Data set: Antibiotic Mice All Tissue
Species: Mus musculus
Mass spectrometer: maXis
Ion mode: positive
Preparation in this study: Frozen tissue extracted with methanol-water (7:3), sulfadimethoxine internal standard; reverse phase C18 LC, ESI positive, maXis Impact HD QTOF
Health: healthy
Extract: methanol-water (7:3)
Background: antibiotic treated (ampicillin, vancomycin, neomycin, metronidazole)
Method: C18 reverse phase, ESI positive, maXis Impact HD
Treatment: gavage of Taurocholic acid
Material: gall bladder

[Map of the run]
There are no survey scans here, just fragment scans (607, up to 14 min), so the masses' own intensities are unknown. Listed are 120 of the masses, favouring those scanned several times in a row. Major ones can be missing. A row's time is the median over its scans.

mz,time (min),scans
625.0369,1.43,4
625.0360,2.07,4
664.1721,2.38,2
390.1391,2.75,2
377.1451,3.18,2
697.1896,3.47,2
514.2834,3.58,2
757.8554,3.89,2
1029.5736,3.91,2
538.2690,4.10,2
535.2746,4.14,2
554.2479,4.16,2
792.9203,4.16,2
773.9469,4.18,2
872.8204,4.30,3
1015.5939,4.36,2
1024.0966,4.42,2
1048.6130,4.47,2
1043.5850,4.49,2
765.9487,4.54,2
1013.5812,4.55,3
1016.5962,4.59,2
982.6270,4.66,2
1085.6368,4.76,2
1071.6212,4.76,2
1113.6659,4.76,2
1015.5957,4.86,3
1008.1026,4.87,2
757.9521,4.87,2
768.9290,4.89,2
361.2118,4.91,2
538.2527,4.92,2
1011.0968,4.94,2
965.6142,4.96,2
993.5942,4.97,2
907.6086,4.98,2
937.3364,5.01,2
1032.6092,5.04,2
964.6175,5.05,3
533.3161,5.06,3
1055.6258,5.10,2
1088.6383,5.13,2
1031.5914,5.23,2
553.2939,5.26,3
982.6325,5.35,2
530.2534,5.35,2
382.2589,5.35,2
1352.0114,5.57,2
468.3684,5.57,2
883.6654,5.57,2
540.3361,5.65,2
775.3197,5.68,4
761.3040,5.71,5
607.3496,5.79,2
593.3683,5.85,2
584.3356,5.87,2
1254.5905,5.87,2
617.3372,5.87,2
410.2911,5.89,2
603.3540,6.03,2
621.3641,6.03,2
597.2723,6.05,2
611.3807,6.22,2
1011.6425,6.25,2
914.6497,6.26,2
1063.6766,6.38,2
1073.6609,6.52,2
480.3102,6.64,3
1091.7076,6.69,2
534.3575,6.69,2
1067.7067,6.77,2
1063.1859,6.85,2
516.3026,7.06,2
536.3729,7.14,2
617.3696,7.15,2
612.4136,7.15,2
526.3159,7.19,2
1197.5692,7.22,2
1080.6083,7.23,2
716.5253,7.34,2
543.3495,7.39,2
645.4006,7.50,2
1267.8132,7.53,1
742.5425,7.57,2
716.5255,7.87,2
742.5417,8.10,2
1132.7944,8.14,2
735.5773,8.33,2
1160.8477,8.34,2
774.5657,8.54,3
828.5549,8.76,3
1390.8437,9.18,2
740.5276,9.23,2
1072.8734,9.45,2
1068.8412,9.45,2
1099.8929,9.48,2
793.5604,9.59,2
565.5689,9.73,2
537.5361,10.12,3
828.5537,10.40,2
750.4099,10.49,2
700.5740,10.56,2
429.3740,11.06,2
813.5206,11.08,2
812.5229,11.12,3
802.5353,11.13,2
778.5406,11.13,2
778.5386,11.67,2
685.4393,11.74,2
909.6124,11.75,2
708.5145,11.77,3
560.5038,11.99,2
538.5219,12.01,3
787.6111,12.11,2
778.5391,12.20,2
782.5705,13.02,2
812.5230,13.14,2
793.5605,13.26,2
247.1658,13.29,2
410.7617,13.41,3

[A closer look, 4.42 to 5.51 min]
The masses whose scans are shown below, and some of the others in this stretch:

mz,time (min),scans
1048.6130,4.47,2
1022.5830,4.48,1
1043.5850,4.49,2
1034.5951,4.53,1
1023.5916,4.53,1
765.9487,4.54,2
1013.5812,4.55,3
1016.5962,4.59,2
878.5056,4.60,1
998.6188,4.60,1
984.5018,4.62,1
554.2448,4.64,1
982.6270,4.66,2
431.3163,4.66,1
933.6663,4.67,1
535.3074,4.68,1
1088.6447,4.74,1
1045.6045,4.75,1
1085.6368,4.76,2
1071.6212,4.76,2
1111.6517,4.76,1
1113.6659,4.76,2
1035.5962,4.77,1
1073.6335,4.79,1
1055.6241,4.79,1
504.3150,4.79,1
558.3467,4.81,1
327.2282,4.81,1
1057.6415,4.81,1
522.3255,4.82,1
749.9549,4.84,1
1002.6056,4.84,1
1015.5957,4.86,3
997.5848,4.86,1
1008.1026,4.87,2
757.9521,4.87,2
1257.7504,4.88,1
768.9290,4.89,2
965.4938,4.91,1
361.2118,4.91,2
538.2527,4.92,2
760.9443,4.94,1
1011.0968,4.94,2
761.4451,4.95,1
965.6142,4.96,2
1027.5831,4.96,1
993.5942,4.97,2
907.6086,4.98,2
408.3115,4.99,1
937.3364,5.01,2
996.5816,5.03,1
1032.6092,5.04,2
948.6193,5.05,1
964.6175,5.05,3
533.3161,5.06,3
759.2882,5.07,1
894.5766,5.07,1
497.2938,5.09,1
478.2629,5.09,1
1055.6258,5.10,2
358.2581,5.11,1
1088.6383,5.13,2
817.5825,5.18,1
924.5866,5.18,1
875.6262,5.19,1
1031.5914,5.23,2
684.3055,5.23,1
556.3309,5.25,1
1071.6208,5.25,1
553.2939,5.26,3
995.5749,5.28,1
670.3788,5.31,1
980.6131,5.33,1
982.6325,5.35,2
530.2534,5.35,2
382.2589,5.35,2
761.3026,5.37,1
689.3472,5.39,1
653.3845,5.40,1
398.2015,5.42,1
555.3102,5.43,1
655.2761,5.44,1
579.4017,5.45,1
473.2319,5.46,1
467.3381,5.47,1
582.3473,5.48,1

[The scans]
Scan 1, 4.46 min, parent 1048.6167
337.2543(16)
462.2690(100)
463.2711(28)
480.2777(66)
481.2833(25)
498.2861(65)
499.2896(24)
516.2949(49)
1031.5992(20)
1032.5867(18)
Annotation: The ion is C52H94N3O14S2+. This ion alone may not settle the call. (p = 0.94).
Assigned peaks:
  1032.5867 = C51H90N3O14S2+

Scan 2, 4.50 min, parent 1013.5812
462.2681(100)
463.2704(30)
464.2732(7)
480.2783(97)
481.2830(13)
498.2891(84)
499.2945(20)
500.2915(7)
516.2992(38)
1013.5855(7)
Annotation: Tentative composition C52H89N2O13S2+. This ion alone may not settle the call. (p = 0.85)

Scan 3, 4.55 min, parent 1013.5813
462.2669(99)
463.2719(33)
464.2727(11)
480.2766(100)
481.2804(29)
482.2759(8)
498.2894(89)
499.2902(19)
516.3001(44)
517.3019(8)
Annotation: Tentative composition C52H89N2O13S2+. This ion alone may not settle the call. (p = 0.64)

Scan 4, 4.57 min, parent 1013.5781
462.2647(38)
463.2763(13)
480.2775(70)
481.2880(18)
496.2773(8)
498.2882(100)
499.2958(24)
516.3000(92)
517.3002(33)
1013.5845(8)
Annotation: Tentative composition C52H89N2O13S2+. This ion alone may not settle the call. (p = 0.69)

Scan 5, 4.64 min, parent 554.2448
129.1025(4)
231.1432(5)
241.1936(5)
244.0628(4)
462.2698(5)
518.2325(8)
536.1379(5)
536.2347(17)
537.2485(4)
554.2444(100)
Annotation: Precursor loses H2O to 536.2347. By mass alone: 129.1025 C6H13N2O+.

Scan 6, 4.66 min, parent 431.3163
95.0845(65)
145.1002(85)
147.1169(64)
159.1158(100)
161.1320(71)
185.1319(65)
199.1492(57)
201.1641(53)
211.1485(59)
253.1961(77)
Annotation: The ion is C27H43O4+. (p = 1.00). Class: Steroids and steroid derivatives.
Assigned peaks:
  95.0845 = C7H11+
  145.1002 = C11H13+
  147.1169 = C11H15+
  159.1158 = C12H15+
  161.1320 = C12H17+
  185.1319 = C14H17+
  201.1641 = C15H21+
  211.1485 = C16H19+
  253.1961 = C19H25+

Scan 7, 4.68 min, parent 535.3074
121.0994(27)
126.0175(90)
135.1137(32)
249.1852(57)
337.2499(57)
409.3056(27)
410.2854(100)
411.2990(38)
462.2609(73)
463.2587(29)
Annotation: Ion C25H47N2O8S+, likely [M+H]+ of C25H46N2O8S; structure open. (p = 0.71).
Assigned peaks:
  126.0175 = C5H4NO3+
  135.1137 = C5H15N2O2+
  249.1852 = C16H25O2+
  411.2990 = C23H41NO5+•
Ranked candidates for C25H46N2O8S [M+H]+:
  C[N+](C)(C)CC(CC(=O)[O-])OC(=O)CCCCCCCC=CCCCCCC(=O)NCCS(=O)(=O)O (in silico) 21%
  none of these 79%

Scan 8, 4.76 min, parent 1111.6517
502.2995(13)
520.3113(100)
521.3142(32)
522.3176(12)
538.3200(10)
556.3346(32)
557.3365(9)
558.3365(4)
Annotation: Tentative composition C58H99N2O14S2+. Much of the strong signal is not assigned to this ion.

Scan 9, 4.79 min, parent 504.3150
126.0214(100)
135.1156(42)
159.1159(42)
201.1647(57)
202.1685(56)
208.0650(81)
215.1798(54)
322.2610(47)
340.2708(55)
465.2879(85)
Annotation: By mass alone: 159.1159 C12H15+.

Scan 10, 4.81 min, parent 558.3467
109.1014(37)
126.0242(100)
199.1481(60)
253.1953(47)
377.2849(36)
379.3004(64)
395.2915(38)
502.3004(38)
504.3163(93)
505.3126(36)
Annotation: Ion C29H52NO7S+, likely [M+H]+ of C29H51NO7S; structure open. (p = 0.92). Class: Steroids and steroid derivatives.
Assigned peaks:
  109.1014 = C8H13+
  199.1481 = C15H19+
  253.1953 = C19H25+
  395.2915 = C27H39O2+
  504.3163 = C29H46NO4S+

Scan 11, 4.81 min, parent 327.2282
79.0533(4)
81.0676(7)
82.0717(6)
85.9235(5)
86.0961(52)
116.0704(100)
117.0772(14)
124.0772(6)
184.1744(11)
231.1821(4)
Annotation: Tentative composition C17H31N2O4+. (p = 0.86).
Assigned peaks:
  79.0533 = C6H7+
  86.0961 = C5H12N+
  116.0704 = C5H10NO2+

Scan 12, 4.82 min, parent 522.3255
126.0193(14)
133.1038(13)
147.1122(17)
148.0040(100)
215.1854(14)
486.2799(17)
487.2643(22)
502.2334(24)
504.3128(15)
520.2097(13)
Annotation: Tentative composition C29H48NO5S+. This scan alone may not settle the call.

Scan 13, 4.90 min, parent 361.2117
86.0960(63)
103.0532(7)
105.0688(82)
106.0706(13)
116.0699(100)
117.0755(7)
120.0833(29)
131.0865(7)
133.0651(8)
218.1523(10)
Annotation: Ion C20H29N2O4+, likely [M+H]+ of C20H28N2O4; structure open. (p = 0.97). Class: Carboxylic acids and derivatives.
Assigned peaks:
  86.0960 = C5H12N+
  103.0532 = C8H7+
  105.0688 = C8H9+
  116.0699 = C5H10NO2+
  133.0651 = C9H9O+
  218.1523 = C14H20NO+

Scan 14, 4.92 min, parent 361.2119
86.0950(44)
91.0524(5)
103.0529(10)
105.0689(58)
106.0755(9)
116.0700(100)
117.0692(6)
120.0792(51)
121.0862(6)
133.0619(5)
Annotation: Ion C20H29N2O4+, likely [M+H]+ of C20H28N2O4; structure open. (p = 0.98). Class: Carboxylic acids and derivatives.
Assigned peaks:
  86.0950 = C5H12N+
  103.0529 = C8H7+
  105.0689 = C8H9+
  116.0700 = C5H10NO2+
  117.0692 = C9H9+
  120.0792 = C8H10N+
  121.0862 = C5H13O3+

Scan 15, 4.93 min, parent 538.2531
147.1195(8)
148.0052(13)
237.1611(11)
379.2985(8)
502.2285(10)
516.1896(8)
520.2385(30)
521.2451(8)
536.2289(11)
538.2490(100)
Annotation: Precursor loses H2O to 520.2385, 2 H2O to 502.2285.

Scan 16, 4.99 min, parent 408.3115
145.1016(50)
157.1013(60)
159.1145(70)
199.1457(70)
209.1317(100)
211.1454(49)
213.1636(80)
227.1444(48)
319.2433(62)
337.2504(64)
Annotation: Tentatively CC(CCC(N)=O)C1CCC2C3C(O)CC4CC(O)CCC4(C)C3CC(O)C12C (C24H41NO4, [M+H]+). (p = 0.67). Class: Steroids and steroid derivatives.
Assigned peaks:
  145.1016 = C11H13+
  157.1013 = C12H13+
  209.1317 = C16H17+
  213.1636 = C16H21+
  319.2433 = C24H31+
  337.2504 = C24H33O+
Ranked candidates for C24H41NO4 [M+H]+:
  CC(CCC(N)=O)C1CCC2C3C(O)CC4CC(O)CCC4(C)C3CC(O)C12C 67%
  CC(CCC(=O)O)C1CCC2C3C(O)CC4CC(N)CCC4(C)C3CC(O)C12C 3%
  none of these 30%

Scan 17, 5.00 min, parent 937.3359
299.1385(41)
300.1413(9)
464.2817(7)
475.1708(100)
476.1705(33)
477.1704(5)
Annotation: Tentatively Bilirubin diglucuronide, C=CC1=C(C)C(=Cc2[nH]c(Cc3[nH]c(C=C4NC(=O)C(C)=C4C=C)c(C)c3CCC(=O)OC3OC(C(=O)O)C(O)C(O)C3O)c(CCC(=O)OC3OC(C(=O)O)C(O)C(O)C3O)c2C)NC1=O or a related isomer (C45H52N4O18, [M+H]+). (p = 0.52). Class: Tetrapyrroles and derivatives.
Assigned peaks:
  299.1385 = C17H19N2O3+
Ranked candidates for C45H52N4O18 [M+H]+:
  Bilirubin diglucuronide, C=CC1=C(C)C(=Cc2[nH]c(Cc3[nH]c(C=C4NC(=O)C(C)=C4C=C)c(C)c3CCC(=O)OC3OC(C(=O)O)C(O)C(O)C3O)c(CCC(=O)OC3OC(C(=O)O)C(O)C(O)C3O)c2C)NC1=O 30%
  C=CC1=C(C)C(OC(=O)C2OC(O)C(O)C(O)C2O)=NC1=Cc1[nH]c(Cc2[nH]c(C=C3N=C(OC(=O)C4OC(O)C(O)C(O)C4O)C(C=C)=C3C)c(C)c2CCC(=O)O)c(CCC(=O)O)c1C 4%
  none of these 66%

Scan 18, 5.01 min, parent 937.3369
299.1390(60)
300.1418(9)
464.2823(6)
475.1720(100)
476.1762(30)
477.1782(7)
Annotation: Tentatively Bilirubin diglucuronide, C=CC1=C(C)C(=Cc2[nH]c(Cc3[nH]c(C=C4NC(=O)C(C)=C4C=C)c(C)c3CCC(=O)OC3OC(C(=O)O)C(O)C(O)C3O)c(CCC(=O)OC3OC(C(=O)O)C(O)C(O)C3O)c2C)NC1=O or a related isomer (C45H52N4O18, [M+H]+). (p = 0.52). Class: Tetrapyrroles and derivatives.
Assigned peaks:
  299.1390 = C17H19N2O3+
Ranked candidates for C45H52N4O18 [M+H]+:
  Bilirubin diglucuronide, C=CC1=C(C)C(=Cc2[nH]c(Cc3[nH]c(C=C4NC(=O)C(C)=C4C=C)c(C)c3CCC(=O)OC3OC(C(=O)O)C(O)C(O)C3O)c(CCC(=O)OC3OC(C(=O)O)C(O)C(O)C3O)c2C)NC1=O 30%
  C=CC1=C(C)C(OC(=O)C2OC(O)C(O)C(O)C2O)=NC1=Cc1[nH]c(Cc2[nH]c(C=C3N=C(OC(=O)C4OC(O)C(O)C(O)C4O)C(C=C)=C3C)c(C)c2CCC(=O)O)c(CCC(=O)O)c1C 4%
  none of these 66%

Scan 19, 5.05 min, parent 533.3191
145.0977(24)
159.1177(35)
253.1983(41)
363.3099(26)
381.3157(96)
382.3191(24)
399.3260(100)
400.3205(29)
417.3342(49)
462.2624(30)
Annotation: Tentative composition C27H49O8S+. (p = 0.54). Class: Steroids and steroid derivatives.
Assigned peaks:
  253.1983 = C16H29S+
  381.3157 = C24H45OS+
  399.3260 = C24H47O2S+

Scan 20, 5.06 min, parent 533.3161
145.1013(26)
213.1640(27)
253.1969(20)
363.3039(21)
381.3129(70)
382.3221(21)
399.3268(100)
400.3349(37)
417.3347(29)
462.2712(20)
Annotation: Level 3: C27H48O8S | [M+H]+ | CC12CCC(O)CC1CC(O)C1C2CC(O)C2(C)C(C(C)CCCC(C)(O)COS(=O)(=O)O)CCC12 or isomer. (Lipids and lipid-like molecules / Steroids and steroid derivatives).
Assigned peaks:
  145.1013 = C11H13+
  213.1640 = C16H21+
  253.1969 = C16H29S+
  399.3268 = C24H47O2S+

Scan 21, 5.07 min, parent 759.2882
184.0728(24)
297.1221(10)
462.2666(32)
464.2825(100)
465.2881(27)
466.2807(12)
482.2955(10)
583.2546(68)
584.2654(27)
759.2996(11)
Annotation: Tentative composition C39H43N4O12+. This scan alone may not settle the call.

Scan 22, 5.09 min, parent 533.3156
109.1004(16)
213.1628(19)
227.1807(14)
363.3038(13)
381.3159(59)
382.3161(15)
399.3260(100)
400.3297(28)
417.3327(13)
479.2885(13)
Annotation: Ion C27H49O8S+, likely [M+H]+ of C27H48O8S; structure open. (p = 0.92). Class: Steroids and steroid derivatives.
Assigned peaks:
  109.1004 = C8H13+
  213.1628 = C16H21+
  227.1807 = C14H27S+
  381.3159 = C24H45OS+
  399.3260 = C24H47O2S+
Ranked candidates for C27H48O8S [M+H]+:
  5b-Cyprinol sulfate, CC(CCCC(CO)COS(=O)(=O)O)C1CCC2C3C(O)CC4CC(O)CCC4(C)C3CC(O)C12C 25%
  CC(CCCC(CO)CO)C1CCC2C3C(O)CC4CC(OS(=O)(=O)O)CCC4(C)C3CC(O)C12C 9%
  CC(CO)C(CCC(C)C1CCC2C3C(O)CC4CC(O)CCC4(C)C3CC(O)C12C)OS(=O)(=O)O (in silico) 3%
  none of these 63%

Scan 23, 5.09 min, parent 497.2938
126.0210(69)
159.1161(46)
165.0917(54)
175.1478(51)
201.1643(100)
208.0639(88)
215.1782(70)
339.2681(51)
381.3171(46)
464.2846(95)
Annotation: By mass alone: 165.0917 C10H13O2+, 159.1161 C12H15+.

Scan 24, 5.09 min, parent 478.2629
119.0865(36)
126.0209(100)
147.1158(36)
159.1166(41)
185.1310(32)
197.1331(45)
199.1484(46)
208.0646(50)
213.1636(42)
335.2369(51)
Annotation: Tentatively CC(CCC(=O)NCCS(=O)(=O)O)C1CCC2C3C(O)CC4CC(O)CCC4(C)C3CC(=O)C12C or a related isomer (C26H43NO7S, [M+H-2H2O]+). (p = 0.67). Class: Steroids and steroid derivatives.
Assigned peaks:
  119.0865 = C9H11+
  126.0209 = C2H8NO3S+
  147.1158 = C11H15+
  159.1166 = C12H15+
  185.1310 = C14H17+
  197.1331 = C15H17+
  199.1484 = C15H19+
  208.0646 = C7H14NO4S+
  213.1636 = C16H21+
Ranked candidates for C26H43NO7S [M+H-2H2O]+:
  CC(CCC(=O)NCCS(=O)(=O)O)C1CCC2C3C(O)CC4CC(O)CCC4(C)C3CC(=O)C12C 18%
  none of these 82%

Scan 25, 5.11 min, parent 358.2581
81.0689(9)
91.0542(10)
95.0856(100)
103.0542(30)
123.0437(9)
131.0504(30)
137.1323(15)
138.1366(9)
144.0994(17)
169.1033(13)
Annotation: By mass alone: 137.1323 C10H17+, 103.0542 C8H7+, 95.0856 C7H11+, 91.0542 C7H7+.

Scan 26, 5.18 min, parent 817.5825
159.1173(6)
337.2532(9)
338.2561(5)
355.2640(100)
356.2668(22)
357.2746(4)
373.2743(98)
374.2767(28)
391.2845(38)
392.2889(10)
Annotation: The ion is C48H81O10+. (p = 1.00). Class: Steroids and steroid derivatives.
Assigned peaks:
  159.1173 = C12H15+
  337.2532 = C24H33O+
  355.2640 = C24H35O2+
  373.2743 = C24H37O3+
  391.2845 = C24H39O4+

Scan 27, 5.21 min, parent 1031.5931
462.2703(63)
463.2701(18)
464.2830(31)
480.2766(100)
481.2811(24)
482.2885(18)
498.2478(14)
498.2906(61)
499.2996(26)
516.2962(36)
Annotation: The ion is C52H91N2O14S2+. (p = 0.94) Class: Steroids and steroid derivatives.

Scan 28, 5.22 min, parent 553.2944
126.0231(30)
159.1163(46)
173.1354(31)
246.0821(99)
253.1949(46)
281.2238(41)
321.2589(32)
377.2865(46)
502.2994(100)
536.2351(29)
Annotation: By mass alone: 159.1163 C12H15+.

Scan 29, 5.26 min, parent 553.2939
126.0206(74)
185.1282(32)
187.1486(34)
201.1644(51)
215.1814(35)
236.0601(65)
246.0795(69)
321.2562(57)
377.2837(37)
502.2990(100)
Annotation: Unassigned.

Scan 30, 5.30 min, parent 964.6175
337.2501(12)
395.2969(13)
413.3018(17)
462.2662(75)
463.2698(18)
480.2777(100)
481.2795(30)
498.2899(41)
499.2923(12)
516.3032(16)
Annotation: Tentative composition C52H82N7O10+. This ion alone may not settle the call. (p = 0.60)

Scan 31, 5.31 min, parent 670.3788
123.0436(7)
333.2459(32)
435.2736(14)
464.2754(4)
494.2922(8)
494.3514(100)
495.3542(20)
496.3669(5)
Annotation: Ion C34H56NO12+, likely [M+H]+ of C34H55NO12; structure open.

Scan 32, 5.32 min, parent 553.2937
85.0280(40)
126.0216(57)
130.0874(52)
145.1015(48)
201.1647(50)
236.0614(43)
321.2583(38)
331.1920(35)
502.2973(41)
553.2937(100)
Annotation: By mass alone: 145.1015 C11H13+, 85.0280 C4H5O2+.

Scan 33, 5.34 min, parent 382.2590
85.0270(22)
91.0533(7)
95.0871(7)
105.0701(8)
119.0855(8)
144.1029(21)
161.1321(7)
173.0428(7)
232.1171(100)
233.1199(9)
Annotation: Ion C21H36NO5+, likely [M+H]+ of C21H35NO5; structure open. (p = 0.74).
Assigned peaks:
  85.0270 = C4H5O2+
  91.0533 = C7H7+
  105.0701 = C8H9+
  119.0855 = C9H11+
  161.1321 = C12H17+
  173.0428 = C7H9O5+
  232.1171 = C10H18NO5+

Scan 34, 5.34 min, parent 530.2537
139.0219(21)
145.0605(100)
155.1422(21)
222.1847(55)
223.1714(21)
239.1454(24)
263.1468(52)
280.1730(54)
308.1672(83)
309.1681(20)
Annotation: Not annotated.

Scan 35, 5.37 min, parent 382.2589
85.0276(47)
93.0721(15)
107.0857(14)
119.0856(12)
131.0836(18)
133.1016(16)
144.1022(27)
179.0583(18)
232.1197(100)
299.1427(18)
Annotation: [M+H]+ of CAR 14:3;O, C21H35NO5 (rule-based lipid annotation).
Assigned peaks:
  85.0276 = C4H5O2+
  107.0857 = C8H11+
  119.0856 = C9H11+
  133.1016 = C10H13+
  144.1022 = C7H14NO2+
  179.0583 = C9H9NO3+•

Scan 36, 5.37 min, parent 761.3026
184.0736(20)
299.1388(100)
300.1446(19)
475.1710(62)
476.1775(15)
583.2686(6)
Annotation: Tentatively Bilirubin glucuronide, C=CC1=C(C)C(=Cc2[nH]c(Cc3[nH]c(C=C4NC(=O)C(C)=C4C=C)c(C)c3CCC(=O)O)c(CCC(=O)OC3OC(C(=O)O)C(O)C(O)C3O)c2C)NC1=O or a related isomer (C39H44N4O12, [M+H]+). (p = 0.52). Class: Tetrapyrroles and derivatives.
Assigned peaks:
  299.1388 = C17H19N2O3+
Ranked candidates for C39H44N4O12 [M+H]+:
  Bilirubin glucuronide, C=CC1=C(C)C(=Cc2[nH]c(Cc3[nH]c(C=C4NC(=O)C(C)=C4C=C)c(C)c3CCC(=O)O)c(CCC(=O)OC3OC(C(=O)O)C(O)C(O)C3O)c2C)NC1=O 23%
  mono(glucosyluronic acid)bilirubin, C=CC1=C(C)C(=Cc2[nH]c(Cc3[nH]c(C=C4NC(=O)C(C)=C4C=C)c(C)c3CCC(=O)OC3OC(C(=O)O)C(O)C(O)C3O)c(CCC(=O)O)c2C)NC1=O 21%
  C=CC1=C(C)C(=Cc2[nH]c(Cc3[nH]c(C=C4NC(=O)C(C)=C4C=C)c(C)c3CCC(=O)O)c(CCC(=O)OC3C(O)C(O)OC(C(=O)O)C3O)c2C)NC1=O 3%
  C=CC1=C(C)C(=Cc2[nH]c(Cc3[nH]c(C=C4NC(=O)C(C)=C4C=C)c(C)c3CCC(=O)O)c(CCC(=O)OC3C(O)OC(C(=O)O)C(O)C3O)c2C)NC1=O 3%
  none of these 50%

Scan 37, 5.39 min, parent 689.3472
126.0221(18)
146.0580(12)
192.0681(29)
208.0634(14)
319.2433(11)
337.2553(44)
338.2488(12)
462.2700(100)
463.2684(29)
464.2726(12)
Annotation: Tentative composition C36H53N2O9S+. (p = 0.53).
Assigned peaks:
  126.0221 = C2H8NO3S+
  192.0681 = C7H14NO3S+
  208.0634 = C7H14NO4S+
  462.2700 = C22H40NO9+
Ranked candidates for C36H52N2O9S [M+H]+:
  CC(CCC(=O)NCCS(=O)(=O)O)C1CCC2C3C(O)CC4CC(OC(=O)CC5C(=O)Nc6ccccc65)CCC4(C)C3CC(O)C12C (in silico) 16%
  none of these 84%

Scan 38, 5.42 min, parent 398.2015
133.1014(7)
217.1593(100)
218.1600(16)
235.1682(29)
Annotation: Tentative composition C20H32NO5S+. (p = 0.67).
Assigned peaks:
  133.1014 = C10H13+
  217.1593 = C15H21O+
  235.1682 = C15H23O2+

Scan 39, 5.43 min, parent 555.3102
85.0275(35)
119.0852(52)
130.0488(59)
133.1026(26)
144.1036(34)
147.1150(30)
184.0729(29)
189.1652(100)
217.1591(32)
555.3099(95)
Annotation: By mass alone: 119.0852 C9H11+.

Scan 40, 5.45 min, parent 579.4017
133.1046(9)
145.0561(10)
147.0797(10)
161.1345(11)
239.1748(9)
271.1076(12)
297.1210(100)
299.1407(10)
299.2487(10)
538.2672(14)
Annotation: Not annotated.

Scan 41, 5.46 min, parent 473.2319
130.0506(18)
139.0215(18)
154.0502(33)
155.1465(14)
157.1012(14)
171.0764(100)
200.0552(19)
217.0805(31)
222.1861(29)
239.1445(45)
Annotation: Tentative formulas, best first: C22H37N2O7S+, score 0.11. By mass alone: 157.1012 C12H13+.

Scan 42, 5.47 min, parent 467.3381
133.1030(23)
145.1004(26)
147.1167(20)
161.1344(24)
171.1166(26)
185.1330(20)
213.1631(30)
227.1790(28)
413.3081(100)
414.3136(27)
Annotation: The ion is C27H47O6+.

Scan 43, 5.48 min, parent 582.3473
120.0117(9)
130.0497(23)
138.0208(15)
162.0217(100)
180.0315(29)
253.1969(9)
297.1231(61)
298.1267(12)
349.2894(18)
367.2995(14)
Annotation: Tentative formulas, best first: C31H52NO7S+, score 0.20. By mass alone: 130.0497 C5H8NO3+.

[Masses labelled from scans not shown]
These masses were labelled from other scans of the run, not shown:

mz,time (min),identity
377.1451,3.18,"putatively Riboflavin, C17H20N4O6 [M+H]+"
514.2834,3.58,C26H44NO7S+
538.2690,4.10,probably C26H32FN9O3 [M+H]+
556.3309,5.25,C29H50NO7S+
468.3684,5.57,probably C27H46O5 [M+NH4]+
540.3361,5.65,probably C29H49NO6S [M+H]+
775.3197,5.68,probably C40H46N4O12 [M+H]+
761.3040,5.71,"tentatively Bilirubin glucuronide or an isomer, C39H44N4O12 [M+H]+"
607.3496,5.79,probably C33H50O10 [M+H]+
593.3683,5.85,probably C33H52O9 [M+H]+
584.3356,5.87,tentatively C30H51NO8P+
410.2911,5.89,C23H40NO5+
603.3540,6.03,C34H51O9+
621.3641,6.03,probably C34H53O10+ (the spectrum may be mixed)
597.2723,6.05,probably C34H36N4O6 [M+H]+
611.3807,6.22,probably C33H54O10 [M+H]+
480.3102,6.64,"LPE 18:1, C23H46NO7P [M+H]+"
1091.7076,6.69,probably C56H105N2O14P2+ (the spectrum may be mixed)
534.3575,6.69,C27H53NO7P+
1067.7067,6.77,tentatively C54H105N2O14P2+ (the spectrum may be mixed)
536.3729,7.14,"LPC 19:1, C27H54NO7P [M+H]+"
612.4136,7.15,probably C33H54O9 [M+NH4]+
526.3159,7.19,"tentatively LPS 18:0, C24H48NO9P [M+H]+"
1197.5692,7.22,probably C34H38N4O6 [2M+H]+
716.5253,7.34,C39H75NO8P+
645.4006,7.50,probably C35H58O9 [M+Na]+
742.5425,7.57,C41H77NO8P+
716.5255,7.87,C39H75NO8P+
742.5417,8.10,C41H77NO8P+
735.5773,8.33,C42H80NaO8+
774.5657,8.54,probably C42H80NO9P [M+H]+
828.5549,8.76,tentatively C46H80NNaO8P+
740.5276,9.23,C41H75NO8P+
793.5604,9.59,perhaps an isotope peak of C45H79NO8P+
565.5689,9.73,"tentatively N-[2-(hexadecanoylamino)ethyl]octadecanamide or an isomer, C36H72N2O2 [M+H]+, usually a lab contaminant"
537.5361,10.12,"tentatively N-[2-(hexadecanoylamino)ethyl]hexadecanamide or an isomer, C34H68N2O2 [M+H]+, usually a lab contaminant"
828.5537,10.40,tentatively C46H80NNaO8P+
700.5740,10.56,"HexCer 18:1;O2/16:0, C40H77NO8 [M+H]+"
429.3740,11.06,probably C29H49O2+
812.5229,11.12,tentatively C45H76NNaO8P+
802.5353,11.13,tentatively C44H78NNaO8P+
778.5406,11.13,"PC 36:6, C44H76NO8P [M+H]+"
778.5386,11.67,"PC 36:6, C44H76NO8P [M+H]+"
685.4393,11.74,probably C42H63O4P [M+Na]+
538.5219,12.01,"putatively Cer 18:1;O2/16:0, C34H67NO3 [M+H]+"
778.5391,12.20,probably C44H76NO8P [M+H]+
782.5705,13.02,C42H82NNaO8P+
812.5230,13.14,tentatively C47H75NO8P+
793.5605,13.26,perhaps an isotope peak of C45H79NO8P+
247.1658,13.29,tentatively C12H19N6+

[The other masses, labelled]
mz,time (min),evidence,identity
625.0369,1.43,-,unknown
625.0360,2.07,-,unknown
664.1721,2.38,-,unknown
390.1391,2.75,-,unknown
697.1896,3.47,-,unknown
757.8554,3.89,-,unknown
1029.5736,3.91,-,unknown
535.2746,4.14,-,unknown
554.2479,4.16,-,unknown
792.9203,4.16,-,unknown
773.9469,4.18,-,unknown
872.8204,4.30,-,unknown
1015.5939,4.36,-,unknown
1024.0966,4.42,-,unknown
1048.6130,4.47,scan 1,probably C52H94N3O14S2+
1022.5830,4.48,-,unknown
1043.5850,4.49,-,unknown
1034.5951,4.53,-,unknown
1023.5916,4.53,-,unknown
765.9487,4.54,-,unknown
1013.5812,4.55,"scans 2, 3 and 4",tentatively C52H89N2O13S2+
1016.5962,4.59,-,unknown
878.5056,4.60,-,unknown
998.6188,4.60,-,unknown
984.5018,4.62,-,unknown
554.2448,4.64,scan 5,unknown
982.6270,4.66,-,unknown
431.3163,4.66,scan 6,C27H43O4+
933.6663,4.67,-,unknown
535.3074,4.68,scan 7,probably C25H46N2O8S [M+H]+
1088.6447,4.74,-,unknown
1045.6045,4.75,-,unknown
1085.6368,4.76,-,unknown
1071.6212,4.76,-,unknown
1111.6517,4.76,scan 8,tentatively C58H99N2O14S2+ (the spectrum may be mixed)
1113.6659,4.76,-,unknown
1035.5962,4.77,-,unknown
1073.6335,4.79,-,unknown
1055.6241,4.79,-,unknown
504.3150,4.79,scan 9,unknown
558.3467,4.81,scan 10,probably C29H51NO7S [M+H]+
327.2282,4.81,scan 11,tentatively C17H31N2O4+
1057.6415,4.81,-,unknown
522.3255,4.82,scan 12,tentatively C29H48NO5S+
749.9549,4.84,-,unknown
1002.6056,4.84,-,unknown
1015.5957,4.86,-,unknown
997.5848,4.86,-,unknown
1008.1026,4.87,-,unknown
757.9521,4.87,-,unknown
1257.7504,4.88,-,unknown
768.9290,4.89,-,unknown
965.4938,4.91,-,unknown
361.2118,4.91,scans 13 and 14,probably C20H28N2O4 [M+H]+
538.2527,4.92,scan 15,unknown
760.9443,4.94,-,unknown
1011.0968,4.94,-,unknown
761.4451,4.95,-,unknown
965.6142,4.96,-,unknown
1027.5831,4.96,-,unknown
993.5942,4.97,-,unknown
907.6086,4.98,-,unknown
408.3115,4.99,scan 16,"tentatively CC(CCC(N)=O)C1CCC2C3C(O)CC4CC(O)CCC4(C)C3CC(O)C12C, C24H41NO4 [M+H]+"
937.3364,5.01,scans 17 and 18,"tentatively Bilirubin diglucuronide or an isomer, C45H52N4O18 [M+H]+"
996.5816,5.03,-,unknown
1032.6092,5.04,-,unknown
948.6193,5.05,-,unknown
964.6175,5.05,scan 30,tentatively C52H82N7O10+
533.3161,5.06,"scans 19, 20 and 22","tentatively CC(CCCC(C)(O)COS(=O)(=O)O)C1CCC2C3C(O)CC4CC(O)CCC4(C)C3CC(O)C12C or an isomer, C27H48O8S [M+H]+"
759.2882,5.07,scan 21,tentatively C39H43N4O12+
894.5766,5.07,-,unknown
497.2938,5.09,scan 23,unknown
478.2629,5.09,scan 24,"tentatively CC(CCC(=O)NCCS(=O)(=O)O)C1CCC2C3C(O)CC4CC(O)CCC4(C)C3CC(=O)C12C or an isomer, C26H43NO7S [M+H-2H2O]+"
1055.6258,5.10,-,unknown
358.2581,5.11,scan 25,unknown
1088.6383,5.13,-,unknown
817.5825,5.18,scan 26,C48H81O10+
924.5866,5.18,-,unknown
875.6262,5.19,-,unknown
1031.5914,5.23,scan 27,C52H91N2O14S2+
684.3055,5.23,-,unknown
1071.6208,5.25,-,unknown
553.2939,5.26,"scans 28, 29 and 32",unknown
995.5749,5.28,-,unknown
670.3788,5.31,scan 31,probably C34H55NO12 [M+H]+
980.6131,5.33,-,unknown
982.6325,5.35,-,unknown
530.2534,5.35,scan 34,unknown
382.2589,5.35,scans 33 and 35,"CAR 14:3;O, C21H35NO5 [M+H]+"
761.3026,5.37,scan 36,"tentatively Bilirubin glucuronide or an isomer, C39H44N4O12 [M+H]+"
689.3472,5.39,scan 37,tentatively C36H53N2O9S+
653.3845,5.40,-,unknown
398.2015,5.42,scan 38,tentatively C20H32NO5S+
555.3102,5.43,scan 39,unknown
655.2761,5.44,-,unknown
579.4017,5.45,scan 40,unknown
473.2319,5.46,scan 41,unknown
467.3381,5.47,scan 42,probably C27H47O6+
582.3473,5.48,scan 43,unknown
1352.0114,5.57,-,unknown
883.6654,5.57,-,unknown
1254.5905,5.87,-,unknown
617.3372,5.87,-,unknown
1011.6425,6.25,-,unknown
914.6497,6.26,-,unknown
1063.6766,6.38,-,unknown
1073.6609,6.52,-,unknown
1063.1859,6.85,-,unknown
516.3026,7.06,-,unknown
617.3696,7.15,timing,probably [M+Na]+ of the molecule that gives 612.4136 (C33H54O9)
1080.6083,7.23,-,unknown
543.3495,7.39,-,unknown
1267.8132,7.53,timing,probably [2M+Na]+ of the molecule that gives 645.4006 (C35H58O9)
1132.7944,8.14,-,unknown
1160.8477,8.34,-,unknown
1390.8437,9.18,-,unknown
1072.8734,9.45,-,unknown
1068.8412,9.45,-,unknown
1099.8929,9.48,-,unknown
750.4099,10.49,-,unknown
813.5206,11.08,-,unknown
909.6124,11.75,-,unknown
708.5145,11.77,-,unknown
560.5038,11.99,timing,probably [M+Na]+ of the molecule that gives 538.5219 (putatively Cer 18:1;O2/16:0)
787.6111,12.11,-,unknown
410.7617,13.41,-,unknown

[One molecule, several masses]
- At 7.15 min, 2 masses probably come from one molecule, C33H54O9: 612.4136 [M+NH4]+ and 617.3696 [M+Na]+.
- At 7.50 min, 2 masses probably come from one molecule, C35H58O9: 645.4006 [M+Na]+ and 1267.8132 [2M+Na]+.
- At 12.01 min, 2 masses probably come from one molecule, putatively Cer 18:1;O2/16:0 (C34H67NO3): 538.5219 [M+H]+ and 560.5038 [M+Na]+.